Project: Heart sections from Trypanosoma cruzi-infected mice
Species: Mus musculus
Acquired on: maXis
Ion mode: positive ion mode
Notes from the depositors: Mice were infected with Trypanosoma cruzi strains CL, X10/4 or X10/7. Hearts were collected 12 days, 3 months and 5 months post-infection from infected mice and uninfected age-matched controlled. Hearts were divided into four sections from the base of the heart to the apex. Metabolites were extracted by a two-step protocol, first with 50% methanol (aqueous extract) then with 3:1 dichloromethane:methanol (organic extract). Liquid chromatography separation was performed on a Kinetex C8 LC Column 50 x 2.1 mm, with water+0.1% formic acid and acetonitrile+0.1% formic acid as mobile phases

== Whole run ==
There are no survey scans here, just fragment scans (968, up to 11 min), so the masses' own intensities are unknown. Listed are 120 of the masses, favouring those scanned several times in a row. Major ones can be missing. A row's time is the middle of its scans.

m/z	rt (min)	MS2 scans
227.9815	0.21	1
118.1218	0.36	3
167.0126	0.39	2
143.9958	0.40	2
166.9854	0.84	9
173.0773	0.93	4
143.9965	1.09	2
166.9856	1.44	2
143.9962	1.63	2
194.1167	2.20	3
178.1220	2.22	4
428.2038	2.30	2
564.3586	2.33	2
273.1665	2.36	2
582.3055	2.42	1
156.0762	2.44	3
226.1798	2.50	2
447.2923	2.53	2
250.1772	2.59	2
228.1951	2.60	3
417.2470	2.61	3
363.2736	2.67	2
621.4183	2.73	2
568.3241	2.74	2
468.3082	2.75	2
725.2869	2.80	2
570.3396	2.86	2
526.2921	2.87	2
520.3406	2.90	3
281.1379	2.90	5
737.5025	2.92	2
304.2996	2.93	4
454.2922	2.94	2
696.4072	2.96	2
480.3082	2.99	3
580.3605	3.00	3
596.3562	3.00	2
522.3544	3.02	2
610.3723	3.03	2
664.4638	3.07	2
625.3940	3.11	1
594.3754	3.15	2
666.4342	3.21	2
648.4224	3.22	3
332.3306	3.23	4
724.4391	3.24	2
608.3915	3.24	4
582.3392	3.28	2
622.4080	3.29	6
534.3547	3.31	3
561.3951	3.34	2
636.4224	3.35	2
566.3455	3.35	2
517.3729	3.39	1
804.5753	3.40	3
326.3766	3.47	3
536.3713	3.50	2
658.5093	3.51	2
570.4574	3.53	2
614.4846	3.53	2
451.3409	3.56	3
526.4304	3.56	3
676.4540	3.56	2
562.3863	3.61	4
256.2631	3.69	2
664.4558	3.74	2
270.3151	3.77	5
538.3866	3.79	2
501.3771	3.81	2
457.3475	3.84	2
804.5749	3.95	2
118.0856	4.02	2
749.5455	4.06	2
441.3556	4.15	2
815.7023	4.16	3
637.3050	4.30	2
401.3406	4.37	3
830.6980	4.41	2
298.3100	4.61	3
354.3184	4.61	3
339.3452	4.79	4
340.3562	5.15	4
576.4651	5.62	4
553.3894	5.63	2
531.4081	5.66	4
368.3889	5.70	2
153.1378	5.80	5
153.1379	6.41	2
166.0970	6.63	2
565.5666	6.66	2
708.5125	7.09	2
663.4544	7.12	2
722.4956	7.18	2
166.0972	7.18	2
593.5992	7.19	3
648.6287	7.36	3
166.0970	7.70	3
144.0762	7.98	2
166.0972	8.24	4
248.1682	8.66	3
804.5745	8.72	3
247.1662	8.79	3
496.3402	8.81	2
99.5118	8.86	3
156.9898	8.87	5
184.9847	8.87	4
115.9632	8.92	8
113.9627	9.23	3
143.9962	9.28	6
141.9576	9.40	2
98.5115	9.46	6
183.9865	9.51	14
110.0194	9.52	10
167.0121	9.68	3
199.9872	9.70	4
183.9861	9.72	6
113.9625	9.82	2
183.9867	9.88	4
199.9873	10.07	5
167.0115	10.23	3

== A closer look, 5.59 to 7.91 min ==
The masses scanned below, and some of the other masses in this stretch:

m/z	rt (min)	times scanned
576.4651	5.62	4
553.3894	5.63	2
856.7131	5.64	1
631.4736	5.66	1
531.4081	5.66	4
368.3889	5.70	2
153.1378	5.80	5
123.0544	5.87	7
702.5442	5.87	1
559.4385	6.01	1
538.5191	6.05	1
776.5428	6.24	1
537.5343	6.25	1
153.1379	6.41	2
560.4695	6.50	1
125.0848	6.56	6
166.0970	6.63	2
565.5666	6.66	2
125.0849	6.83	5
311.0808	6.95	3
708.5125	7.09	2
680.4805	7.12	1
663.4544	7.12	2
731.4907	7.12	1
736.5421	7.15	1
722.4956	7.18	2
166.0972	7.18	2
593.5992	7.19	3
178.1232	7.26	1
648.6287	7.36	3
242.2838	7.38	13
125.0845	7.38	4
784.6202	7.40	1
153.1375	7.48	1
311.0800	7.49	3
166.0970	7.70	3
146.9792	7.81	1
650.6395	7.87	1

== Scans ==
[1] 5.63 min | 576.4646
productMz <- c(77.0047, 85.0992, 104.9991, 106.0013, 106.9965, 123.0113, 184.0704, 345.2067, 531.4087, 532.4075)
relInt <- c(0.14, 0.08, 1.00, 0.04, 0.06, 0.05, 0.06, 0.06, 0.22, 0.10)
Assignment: Best ion formula, uncertain: C32H66NO5S+.
Assigned peaks:
- 77.0047: C2H5OS+
- 85.0992: C6H13+
- 104.9991: C3H5O2S+
- 106.9965: C2H3O5+
- 123.0113: C3H7O3S+
- 531.4087: C30H59O5S+
Ranked candidates for C32H62O5S [M+NH4]+:
- CCCCCCCCCCCCCCOC(=O)CCS(=O)CCC(=O)OCCCCCCCCCCCC (in silico) (0.10)
- none of these (0.90)

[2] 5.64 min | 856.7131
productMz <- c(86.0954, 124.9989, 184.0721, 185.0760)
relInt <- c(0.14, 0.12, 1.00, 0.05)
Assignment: ether phosphatidylcholine; PC O-42:2; C50H98NO7P; [M+H]+.
Assigned peaks:
- 86.0954: C5H12N+
- 124.9989: C2H6O4P+
- 184.0721: C5H15NO4P+

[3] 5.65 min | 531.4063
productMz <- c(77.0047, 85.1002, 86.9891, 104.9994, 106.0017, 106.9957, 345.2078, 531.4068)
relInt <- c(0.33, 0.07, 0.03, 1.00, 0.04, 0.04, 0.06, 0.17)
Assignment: Ion C30H59O5S+, likely [M+H]+ of C30H58O5S; structure open. Likely class: Carboxylic acids and derivatives.
Assigned peaks:
- 77.0047: C2H5OS+
- 85.1002: C6H13+
- 104.9994: C3H5O2S+
- 345.2078: C18H33O4S+
- 531.4068: C30H59O5S+ precursor
Ranked candidates for C30H58O5S [M+H]+:
- Didodecyl 3,3'-sulphinylbispropionate, CCCCCCCCCCCCOC(=O)CC[S+]([O-])CCC(=O)OCCCCCCCCCCCC (0.44)
- CCCCCCCCCCCCOC(=O)CCSCCC(=O)OCCCCCCC(O)CCCCC (0.04)
- CCCCCCCCCCCCOC(=O)CCSCC(O)C(=O)OCCCCCCCCCCCC (0.03)
- CCCCCCCCCCCCOC(=O)CCSCCC(=O)OCCCCCCCCCCCCO (in silico) (0.03)
- none of these (0.46)

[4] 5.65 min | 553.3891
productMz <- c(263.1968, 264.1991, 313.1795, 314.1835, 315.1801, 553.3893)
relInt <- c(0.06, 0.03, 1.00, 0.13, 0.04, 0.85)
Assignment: Comes out with scan 3, and the two masses fit one molecule, C30H58O5S, as [M+H]+ there and [M+Na]+ here. That would make the ion C30H58NaO5S+.
Ranked candidates for C30H58O5S [M+Na]+:
- Didodecyl 3,3'-sulphinylbispropionate, CCCCCCCCCCCCOC(=O)CC[S+]([O-])CCC(=O)OCCCCCCCCCCCC (0.37)
- none of these (0.63)

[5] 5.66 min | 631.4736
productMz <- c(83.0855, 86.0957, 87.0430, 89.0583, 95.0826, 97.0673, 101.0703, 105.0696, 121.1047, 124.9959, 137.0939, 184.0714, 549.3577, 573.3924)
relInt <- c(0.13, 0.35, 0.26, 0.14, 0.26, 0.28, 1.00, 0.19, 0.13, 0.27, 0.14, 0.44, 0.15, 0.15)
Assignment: By mass alone: 105.0696 C8H9+, 101.0703 C4H9N2O+, 89.0583 C4H9O2+, 87.0430 C4H7O2+, 86.0957 C5H12N+, 83.0855 C6H11+. No formula scored well. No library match.

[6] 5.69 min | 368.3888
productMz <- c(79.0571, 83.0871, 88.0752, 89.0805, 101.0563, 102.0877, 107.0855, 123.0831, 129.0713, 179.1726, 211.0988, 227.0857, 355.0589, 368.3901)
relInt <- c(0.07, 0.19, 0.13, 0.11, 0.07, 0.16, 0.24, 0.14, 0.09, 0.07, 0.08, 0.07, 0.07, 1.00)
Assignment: By mass alone: 107.0855 C8H11+, 88.0752 C4H10NO+. No formula scored well. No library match.

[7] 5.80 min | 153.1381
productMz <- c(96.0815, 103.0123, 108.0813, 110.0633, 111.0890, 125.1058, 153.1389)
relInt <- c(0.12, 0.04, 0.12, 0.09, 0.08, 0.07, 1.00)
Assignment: Ion formula C9H17N2+; adduct and structure open.
Assigned peaks:
- 96.0815: C6H10N+
- 108.0813: C7H10N+
- 125.1058: C7H13N2+
- 153.1389: C9H17N2+ precursor

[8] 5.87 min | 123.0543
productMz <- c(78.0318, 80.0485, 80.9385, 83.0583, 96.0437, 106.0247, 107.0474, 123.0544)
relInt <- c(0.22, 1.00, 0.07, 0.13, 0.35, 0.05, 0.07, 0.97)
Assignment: Likely Nicotinamide, NC(=O)c1cccnc1 (C6H6N2O, [M+H]+). Likely class: Pyridines and derivatives.
Assigned peaks:
- 78.0318: C5H4N+
- 80.0485: C5H6N+
- 96.0437: C5H6NO+
- 123.0544: C6H7N2O+ precursor
Ranked candidates for C6H6N2O [M+H]+:
- Nicotinamide, NC(=O)c1cccnc1 (0.88)
- none of these (0.12)

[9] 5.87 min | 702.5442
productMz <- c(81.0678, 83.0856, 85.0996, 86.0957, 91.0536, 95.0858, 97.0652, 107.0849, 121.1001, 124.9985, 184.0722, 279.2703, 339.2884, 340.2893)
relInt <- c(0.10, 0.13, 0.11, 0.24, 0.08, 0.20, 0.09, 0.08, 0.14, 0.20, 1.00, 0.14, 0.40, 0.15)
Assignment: Best ion formula, uncertain: C39H77NO7P+. Likely class: Glycerophospholipids.
Assigned peaks:
- 83.0856: C6H11+
- 85.0996: C6H13+
- 86.0957: C5H12N+
- 91.0536: C7H7+
- 95.0858: C7H11+
- 97.0652: C6H9O+
- 107.0849: C8H11+
- 121.1001: C9H13+
- 124.9985: C2H6O4P+
- 184.0722: C5H15NO4P+
- 339.2884: C21H39O3+

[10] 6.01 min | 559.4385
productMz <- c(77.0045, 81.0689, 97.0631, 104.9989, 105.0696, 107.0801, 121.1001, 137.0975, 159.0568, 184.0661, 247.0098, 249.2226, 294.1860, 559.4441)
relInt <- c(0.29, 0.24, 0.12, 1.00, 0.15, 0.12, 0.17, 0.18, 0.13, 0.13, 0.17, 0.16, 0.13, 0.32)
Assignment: By mass alone: 105.0696 C8H9+. No formula scored well. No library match.

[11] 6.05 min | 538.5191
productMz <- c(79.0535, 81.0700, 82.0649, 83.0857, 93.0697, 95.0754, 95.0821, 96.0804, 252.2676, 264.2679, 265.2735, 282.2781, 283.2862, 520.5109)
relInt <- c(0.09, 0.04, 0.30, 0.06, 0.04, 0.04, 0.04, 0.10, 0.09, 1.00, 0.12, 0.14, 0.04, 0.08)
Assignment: ceramide; Cer 18:1;O2/16:0; C34H67NO3; [M+H]+. Double-bond positions are not determined.
Assigned peaks:
- 79.0535: C6H7+
- 82.0649: C5H8N+
- 83.0857: C6H11+
- 93.0697: C7H9+
- 96.0804: C6H10N+
- 252.2676: C17H34N+
- 264.2679: C18H34N+
- 282.2781: C18H36NO+
- 520.5109: C34H66NO2+

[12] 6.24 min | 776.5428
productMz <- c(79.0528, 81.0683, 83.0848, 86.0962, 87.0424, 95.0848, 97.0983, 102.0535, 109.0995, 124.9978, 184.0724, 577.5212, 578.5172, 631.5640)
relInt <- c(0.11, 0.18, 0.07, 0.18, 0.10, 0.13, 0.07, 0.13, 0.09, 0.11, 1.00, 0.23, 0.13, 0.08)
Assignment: Best ion formula, uncertain: C41H79NO10P+. Likely class: Glycerophospholipids.
Assigned peaks:
- 79.0528: C6H7+
- 81.0683: C6H9+
- 83.0848: C6H11+
- 86.0962: C5H12N+
- 87.0424: C4H7O2+
- 95.0848: C7H11+
- 102.0535: C4H8NO2+
- 109.0995: C8H13+
- 124.9978: C2H6O4P+
- 184.0724: C5H15NO4P+
- 577.5212: C37H69O4+

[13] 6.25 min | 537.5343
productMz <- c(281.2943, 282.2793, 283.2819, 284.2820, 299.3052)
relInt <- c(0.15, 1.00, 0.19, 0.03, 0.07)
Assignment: [M+H]+ of C34H68N2O2; a weak lead is N-[2-(hexadecanoylamino)ethyl]hexadecanamide, CCCCCCCCCCCCCCCC(=O)NCCNC(=O)CCCCCCCCCCCCCCC or something close to it. Likely class: Fatty Acyls.
Assigned peaks:
- 281.2943: C18H37N2+
- 282.2793: C18H36NO+
- 299.3052: C18H39N2O+

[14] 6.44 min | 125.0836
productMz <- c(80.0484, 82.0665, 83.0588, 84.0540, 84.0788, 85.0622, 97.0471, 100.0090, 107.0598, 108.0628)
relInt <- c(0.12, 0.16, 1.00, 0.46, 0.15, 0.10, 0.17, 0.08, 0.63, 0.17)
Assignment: No formula scored well. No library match.

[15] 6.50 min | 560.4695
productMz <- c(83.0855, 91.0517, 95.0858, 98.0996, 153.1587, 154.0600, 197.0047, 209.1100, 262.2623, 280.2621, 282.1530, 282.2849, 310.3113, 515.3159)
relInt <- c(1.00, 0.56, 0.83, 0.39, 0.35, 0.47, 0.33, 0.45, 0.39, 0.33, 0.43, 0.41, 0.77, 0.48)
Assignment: By mass alone: 95.0858 C7H11+, 83.0855 C6H11+. No formula scored well. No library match.

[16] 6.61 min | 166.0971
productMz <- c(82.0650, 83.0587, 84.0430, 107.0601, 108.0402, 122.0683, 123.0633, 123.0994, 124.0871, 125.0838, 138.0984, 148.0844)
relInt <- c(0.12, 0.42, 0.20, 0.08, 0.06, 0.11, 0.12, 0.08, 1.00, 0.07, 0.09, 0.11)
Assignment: Ion C8H12N3O+, likely [M+H]+ of C8H11N3O; structure open. A better scan would help confirm this.
Assigned peaks:
- 82.0650: C5H8N+
- 83.0587: C4H7N2+
- 84.0430: C4H6NO+
- 107.0601: C6H7N2+
- 124.0871: C6H10N3+

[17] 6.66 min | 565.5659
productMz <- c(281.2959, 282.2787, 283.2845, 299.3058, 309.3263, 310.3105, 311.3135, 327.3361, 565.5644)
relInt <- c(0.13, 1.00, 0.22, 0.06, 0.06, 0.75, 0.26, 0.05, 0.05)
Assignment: [M+H]+ of C36H72N2O2; probably N-[2-(hexadecanoylamino)ethyl]octadecanamide, CCCCCCCCCCCCCCCCCC(=O)NCCNC(=O)CCCCCCCCCCCCCCC or a near isomer.
Assigned peaks:
- 281.2959: C18H37N2+
- 282.2787: C18H36NO+
- 299.3058: C18H39N2O+
- 309.3263: C20H41N2+
- 310.3105: C20H40NO+
- 327.3361: C20H43N2O+
- 565.5644: C36H73N2O2+ precursor

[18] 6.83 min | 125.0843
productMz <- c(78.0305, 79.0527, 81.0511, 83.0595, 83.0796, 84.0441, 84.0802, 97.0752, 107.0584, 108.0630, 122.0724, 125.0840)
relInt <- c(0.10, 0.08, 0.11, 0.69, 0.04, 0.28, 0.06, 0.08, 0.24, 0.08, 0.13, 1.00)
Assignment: By mass alone: 84.0802 C5H10N+, 84.0441 C4H6NO+. No formula scored well. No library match.

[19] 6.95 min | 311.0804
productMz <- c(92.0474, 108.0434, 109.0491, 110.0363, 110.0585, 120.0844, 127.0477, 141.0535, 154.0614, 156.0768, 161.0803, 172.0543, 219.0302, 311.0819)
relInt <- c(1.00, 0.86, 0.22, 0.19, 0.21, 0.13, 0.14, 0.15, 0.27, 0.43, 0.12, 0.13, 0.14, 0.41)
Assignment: Likely Sulfadimethoxine, COc1cc(NS(=O)(=O)c2ccc(N)cc2)nc(OC)n1 (C12H14N4O4S, [M+H]+). Likely class: Benzene and substituted derivatives.
Assigned peaks:
- 92.0474: C6H6N+
- 108.0434: C6H6NO+
- 110.0585: C6H8NO+
- 141.0535: C7H9O3+
- 154.0614: C6H8N3O2+
- 156.0768: C6H10N3O2+
- 311.0819: C12H15N4O4S+ precursor
Ranked candidates for C12H14N4O4S [M+H]+:
- Sulfadimethoxine, COc1cc(NS(=O)(=O)c2ccc(N)cc2)nc(OC)n1 (0.76)
- Sulfadoxine, COc1ncnc(NS(=O)(=O)c2ccc(N)cc2)c1OC (0.12)
- sulphamoprine, COc1cc(OC)nc(NS(=O)(=O)c2ccc(N)cc2)n1 (0.07)
- none of these (0.05)

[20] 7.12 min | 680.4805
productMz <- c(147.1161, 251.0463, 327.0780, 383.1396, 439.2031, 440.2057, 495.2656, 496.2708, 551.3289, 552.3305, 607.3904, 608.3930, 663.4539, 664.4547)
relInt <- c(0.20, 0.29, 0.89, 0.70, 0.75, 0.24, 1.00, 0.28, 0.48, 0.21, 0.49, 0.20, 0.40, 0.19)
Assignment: Likely Tris(2,4-di-tert-butylphenyl)phosphate, CC(C)(C)c1ccc(OP(=O)(Oc2ccc(C(C)(C)C)cc2C(C)(C)C)Oc2ccc(C(C)(C)C)cc2C(C)(C)C)c(C(C)(C)C)c1 (C42H63O4P, [M+NH4]+). Likely class: Organic phosphoric acids and derivatives.
Assigned peaks:
- 147.1161: C11H15+
- 383.1396: C22H24O4P+
- 439.2031: C26H32O4P+
- 495.2656: C30H40O4P+
- 551.3289: C34H48O4P+
- 607.3904: C38H56O4P+
- 663.4539: C42H64O4P+
Ranked candidates for C42H63O4P [M+NH4]+:
- Tris(2,4-di-tert-butylphenyl)phosphate, CC(C)(C)c1ccc(OP(=O)(Oc2ccc(C(C)(C)C)cc2C(C)(C)C)Oc2ccc(C(C)(C)C)cc2C(C)(C)C)c(C(C)(C)C)c1 (0.71)
- none of these (0.29)

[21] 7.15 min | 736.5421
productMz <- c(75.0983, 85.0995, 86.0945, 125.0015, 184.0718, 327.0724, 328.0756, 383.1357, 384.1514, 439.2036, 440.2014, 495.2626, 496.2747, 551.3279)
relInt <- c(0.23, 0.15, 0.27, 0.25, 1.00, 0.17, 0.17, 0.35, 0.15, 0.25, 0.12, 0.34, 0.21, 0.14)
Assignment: By mass alone: 86.0945 C5H12N+, 85.0995 C6H13+. No formula scored well. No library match.

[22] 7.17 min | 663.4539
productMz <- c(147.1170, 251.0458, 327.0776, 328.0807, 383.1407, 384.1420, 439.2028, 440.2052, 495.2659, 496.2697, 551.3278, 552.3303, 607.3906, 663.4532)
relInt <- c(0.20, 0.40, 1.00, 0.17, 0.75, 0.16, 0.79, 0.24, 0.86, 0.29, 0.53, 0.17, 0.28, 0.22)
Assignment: Elutes with scan 20, and together they fit one molecule, C42H63O4P, as [M+NH4]+ there and [M+H]+ here. Level 3: C42H63O4P | [M+H]+ | Tris(2,4-di-tert-butylphenyl)phosphate or isomer | CC(C)(C)c1ccc(OP(=O)(Oc2ccc(C(C)(C)C)cc2C(C)(C)C)Oc2ccc(C(C)(C)C)cc2C(C)(C)C)c(C(C)(C)C)c1. Class: Organic acids and derivatives > Organic phosphoric acids and derivatives.
Assigned peaks:
- 383.1407: C22H24O4P+
- 439.2028: C26H32O4P+
- 495.2659: C30H40O4P+
- 551.3278: C34H48O4P+
- 607.3906: C38H56O4P+
- 663.4532: C42H64O4P+ precursor

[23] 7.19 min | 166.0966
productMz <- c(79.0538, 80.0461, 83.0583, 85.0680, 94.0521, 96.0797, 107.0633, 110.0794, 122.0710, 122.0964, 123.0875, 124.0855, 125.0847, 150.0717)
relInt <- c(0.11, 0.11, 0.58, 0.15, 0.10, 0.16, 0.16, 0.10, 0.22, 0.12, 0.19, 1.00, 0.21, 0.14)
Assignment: Ion formula C8H12N3O+; adduct and structure open. A better scan would help confirm this.

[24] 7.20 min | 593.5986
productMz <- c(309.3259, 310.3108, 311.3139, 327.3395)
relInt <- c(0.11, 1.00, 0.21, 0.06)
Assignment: [M+H]+ of C38H76N2O2; probably CCCCCCCCCCCCCCCCCC(=O)NCCNC(=O)CCCCCCCCCCCCCCCCC or a near isomer. Likely class: Fatty Acyls.
Assigned peaks:
- 309.3259: C20H41N2+
- 310.3108: C20H40NO+

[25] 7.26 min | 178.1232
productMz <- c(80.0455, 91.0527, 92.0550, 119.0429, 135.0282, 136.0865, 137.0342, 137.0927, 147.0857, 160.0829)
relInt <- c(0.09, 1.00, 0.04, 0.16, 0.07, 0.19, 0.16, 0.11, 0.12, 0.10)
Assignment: Best ion formula, uncertain: C11H16NO+. Likely class: Benzene and substituted derivatives.
Assigned peaks:
- 91.0527: C7H7+

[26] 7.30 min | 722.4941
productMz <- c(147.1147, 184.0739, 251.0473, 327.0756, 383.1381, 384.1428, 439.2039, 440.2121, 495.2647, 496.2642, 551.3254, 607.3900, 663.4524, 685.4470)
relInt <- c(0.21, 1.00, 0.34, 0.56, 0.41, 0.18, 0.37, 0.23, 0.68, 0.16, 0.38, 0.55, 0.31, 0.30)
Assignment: Likely the lipid PC 29:1;O2 (C37H72NO10P, [M+H]+).
Assigned peaks:
- 147.1147: C11H15+
- 439.2039: C19H36O9P+
- 495.2647: C23H44O9P+
- 496.2642: C22H43NO9P+
- 607.3900: C31H60O9P+
- 663.4524: C35H68O9P+

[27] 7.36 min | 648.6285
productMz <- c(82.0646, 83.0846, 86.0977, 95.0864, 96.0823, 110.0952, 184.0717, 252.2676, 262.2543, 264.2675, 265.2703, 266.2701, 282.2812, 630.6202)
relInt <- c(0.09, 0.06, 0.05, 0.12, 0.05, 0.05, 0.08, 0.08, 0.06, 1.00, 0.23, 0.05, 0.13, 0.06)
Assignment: ceramide; Cer 18:1;O2/24:1; C42H81NO3; [M+H]+.
Assigned peaks:
- 82.0646: C5H8N+
- 83.0846: C6H11+
- 95.0864: C7H11+
- 110.0952: C7H12N+
- 252.2676: C17H34N+
- 262.2543: C18H32N+
- 264.2675: C18H34N+
- 630.6202: C42H80NO2+

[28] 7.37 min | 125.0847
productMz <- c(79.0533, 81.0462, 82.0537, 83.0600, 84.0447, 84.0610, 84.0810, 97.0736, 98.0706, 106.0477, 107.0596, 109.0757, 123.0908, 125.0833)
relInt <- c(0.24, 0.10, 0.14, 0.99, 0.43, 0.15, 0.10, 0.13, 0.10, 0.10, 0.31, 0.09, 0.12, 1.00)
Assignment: By mass alone: 84.0810 C5H10N+, 84.0447 C4H6NO+. No formula scored well. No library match.

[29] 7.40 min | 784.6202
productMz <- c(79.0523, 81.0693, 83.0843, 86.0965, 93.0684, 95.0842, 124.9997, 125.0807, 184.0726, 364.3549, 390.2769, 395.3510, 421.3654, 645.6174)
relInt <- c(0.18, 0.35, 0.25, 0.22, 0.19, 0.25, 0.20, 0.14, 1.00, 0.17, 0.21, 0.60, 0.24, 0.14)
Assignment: Best ion formula, uncertain: C45H87NO7P+. Likely class: Glycerophospholipids.
Assigned peaks:
- 79.0523: C6H7+
- 81.0693: C6H9+
- 83.0843: C6H11+
- 86.0965: C5H12N+
- 93.0684: C7H9+
- 95.0842: C7H11+
- 124.9997: C2H6O4P+
- 184.0726: C5H15NO4P+
- 364.3549: C24H46NO+
- 395.3510: C25H47O3+
- 421.3654: C27H49O3+
- 645.6174: C43H81O3+

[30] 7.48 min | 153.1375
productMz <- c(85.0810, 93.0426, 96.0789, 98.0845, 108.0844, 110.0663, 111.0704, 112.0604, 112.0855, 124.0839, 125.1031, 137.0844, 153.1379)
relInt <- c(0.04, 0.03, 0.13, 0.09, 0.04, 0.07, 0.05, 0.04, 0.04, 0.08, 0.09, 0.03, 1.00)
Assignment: Best ion formula, uncertain: C9H17N2+.

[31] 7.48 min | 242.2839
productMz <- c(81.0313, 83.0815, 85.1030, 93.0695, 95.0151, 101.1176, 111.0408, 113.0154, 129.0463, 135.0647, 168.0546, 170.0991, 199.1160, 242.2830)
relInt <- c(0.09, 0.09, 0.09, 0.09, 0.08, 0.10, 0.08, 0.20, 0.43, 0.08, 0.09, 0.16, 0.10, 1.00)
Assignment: Best ion formula, uncertain: C16H36N+. A better scan would help confirm this.

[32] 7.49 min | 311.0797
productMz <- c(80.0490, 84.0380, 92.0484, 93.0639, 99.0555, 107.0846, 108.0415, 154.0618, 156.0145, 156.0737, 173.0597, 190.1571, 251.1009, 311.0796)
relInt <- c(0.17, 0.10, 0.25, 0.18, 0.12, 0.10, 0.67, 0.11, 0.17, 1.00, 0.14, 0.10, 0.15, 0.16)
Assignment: Ion formula C12H15N4O4S+; adduct and structure open. Likely class: Benzene and substituted derivatives.
Assigned peaks:
- 80.0490: C5H6N+
- 92.0484: C6H6N+
- 93.0639: C2H9N2O2+
- 99.0555: C4H7N2O+
- 107.0846: C8H11+
- 251.1009: C12H15N2O4+
- 311.0796: C12H15N4O4S+ precursor

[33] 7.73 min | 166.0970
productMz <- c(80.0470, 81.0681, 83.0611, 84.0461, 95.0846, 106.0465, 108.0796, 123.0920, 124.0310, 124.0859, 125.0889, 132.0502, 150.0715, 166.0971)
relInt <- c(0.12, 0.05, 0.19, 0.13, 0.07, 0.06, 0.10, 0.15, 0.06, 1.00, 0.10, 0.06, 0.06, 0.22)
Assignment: Best ion formula, uncertain: C8H12N3O+.
Assigned peaks:
- 81.0681: C6H9+
- 83.0611: C4H7N2+
- 95.0846: C7H11+
- 108.0796: C7H10N+
- 123.0920: C7H11N2+
- 124.0859: C6H10N3+
- 166.0971: C8H12N3O+ precursor

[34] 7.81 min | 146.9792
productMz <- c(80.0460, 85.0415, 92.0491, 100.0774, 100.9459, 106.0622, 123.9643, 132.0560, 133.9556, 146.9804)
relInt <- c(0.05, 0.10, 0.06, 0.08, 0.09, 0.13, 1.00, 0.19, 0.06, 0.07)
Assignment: Reads as inorganic or metal-containing ion. A better scan would help confirm this.

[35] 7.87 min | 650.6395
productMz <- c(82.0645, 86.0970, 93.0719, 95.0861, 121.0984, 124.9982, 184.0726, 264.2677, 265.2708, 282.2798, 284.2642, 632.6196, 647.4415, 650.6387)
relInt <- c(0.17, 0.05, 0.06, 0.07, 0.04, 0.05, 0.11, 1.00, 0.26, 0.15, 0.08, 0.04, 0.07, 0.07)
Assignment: A weak lead: Cer 42:1;O2, C42H83NO3, [M+H]+.
Assigned peaks:
- 82.0645: C5H8N+
- 86.0970: C5H12N+
- 95.0861: C7H11+
- 264.2677: C18H34N+
- 282.2798: C18H36NO+
- 650.6387: C42H84NO3+ precursor

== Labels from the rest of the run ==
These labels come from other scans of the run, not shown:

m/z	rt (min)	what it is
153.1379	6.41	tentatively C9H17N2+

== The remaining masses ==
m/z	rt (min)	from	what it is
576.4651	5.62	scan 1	tentatively C32H66NO5S+
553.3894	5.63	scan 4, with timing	probably [M+Na]+ of the molecule that gives 531.4081 (C30H58O5S)
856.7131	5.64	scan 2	PC O-42:2, C50H98NO7P [M+H]+
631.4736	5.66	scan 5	unknown
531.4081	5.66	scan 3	probably C30H58O5S [M+H]+
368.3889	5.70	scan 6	unknown
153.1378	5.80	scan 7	C9H17N2+
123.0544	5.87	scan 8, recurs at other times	likely Nicotinamide, C6H6N2O [M+H]+ (perhaps background, or a peak's tail)
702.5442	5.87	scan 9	tentatively C39H77NO7P+
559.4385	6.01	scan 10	unknown
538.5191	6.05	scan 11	Cer 18:1;O2/16:0, C34H67NO3 [M+H]+
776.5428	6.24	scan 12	tentatively C41H79NO10P+
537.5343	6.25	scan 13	tentatively N-[2-(hexadecanoylamino)ethyl]hexadecanamide or an isomer, C34H68N2O2 [M+H]+, usually a lab contaminant
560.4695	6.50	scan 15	unknown
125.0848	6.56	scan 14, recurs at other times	unknown (perhaps background, or a peak's tail)
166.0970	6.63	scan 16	probably C8H11N3O [M+H]+
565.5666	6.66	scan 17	likely N-[2-(hexadecanoylamino)ethyl]octadecanamide or an isomer, C36H72N2O2 [M+H]+, usually a lab contaminant
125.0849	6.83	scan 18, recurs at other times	unknown (perhaps background, or a peak's tail)
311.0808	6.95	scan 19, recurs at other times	likely Sulfadimethoxine, C12H14N4O4S [M+H]+, often an added standard (perhaps background, or a peak's tail)
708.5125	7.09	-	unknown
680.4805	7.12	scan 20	likely Tris(2,4-di-tert-butylphenyl)phosphate, C42H63O4P [M+NH4]+, usually a lab contaminant
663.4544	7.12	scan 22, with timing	probably [M+H]+ of the molecule that gives 680.4805 (likely Tris(2,4-di-tert-butylphenyl)phosphate), usually a lab contaminant
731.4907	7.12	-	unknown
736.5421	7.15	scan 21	unknown
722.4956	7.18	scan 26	likely PC 29:1;O2, C37H72NO10P [M+H]+
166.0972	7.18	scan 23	probably C8H12N3O+
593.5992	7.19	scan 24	likely CCCCCCCCCCCCCCCCCC(=O)NCCNC(=O)CCCCCCCCCCCCCCCCC or an isomer, C38H76N2O2 [M+H]+, usually a lab contaminant
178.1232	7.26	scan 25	tentatively C11H16NO+
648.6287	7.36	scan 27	Cer 18:1;O2/24:1, C42H81NO3 [M+H]+
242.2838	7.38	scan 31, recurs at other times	tentatively C16H36N+ (perhaps background, or a peak's tail)
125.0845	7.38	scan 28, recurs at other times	unknown (perhaps background, or a peak's tail)
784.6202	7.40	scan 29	tentatively C45H87NO7P+
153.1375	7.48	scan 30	tentatively C9H17N2+
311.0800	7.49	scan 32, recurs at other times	C12H15N4O4S+ (perhaps background, or a peak's tail)
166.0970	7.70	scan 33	tentatively C8H12N3O+
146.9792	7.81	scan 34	probably an inorganic or metal-containing ion
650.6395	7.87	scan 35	tentatively Cer 42:1;O2, C42H83NO3 [M+H]+

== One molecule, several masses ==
- At 5.66 min, 2 masses probably come from one molecule, C30H58O5S: 531.4081 [M+H]+ and 553.3894 [M+Na]+.
- At 7.12 min, 2 masses probably come from one molecule, likely Tris(2,4-di-tert-butylphenyl)phosphate (C42H63O4P), usually a lab contaminant: 680.4805 [M+NH4]+ and 663.4544 [M+H]+.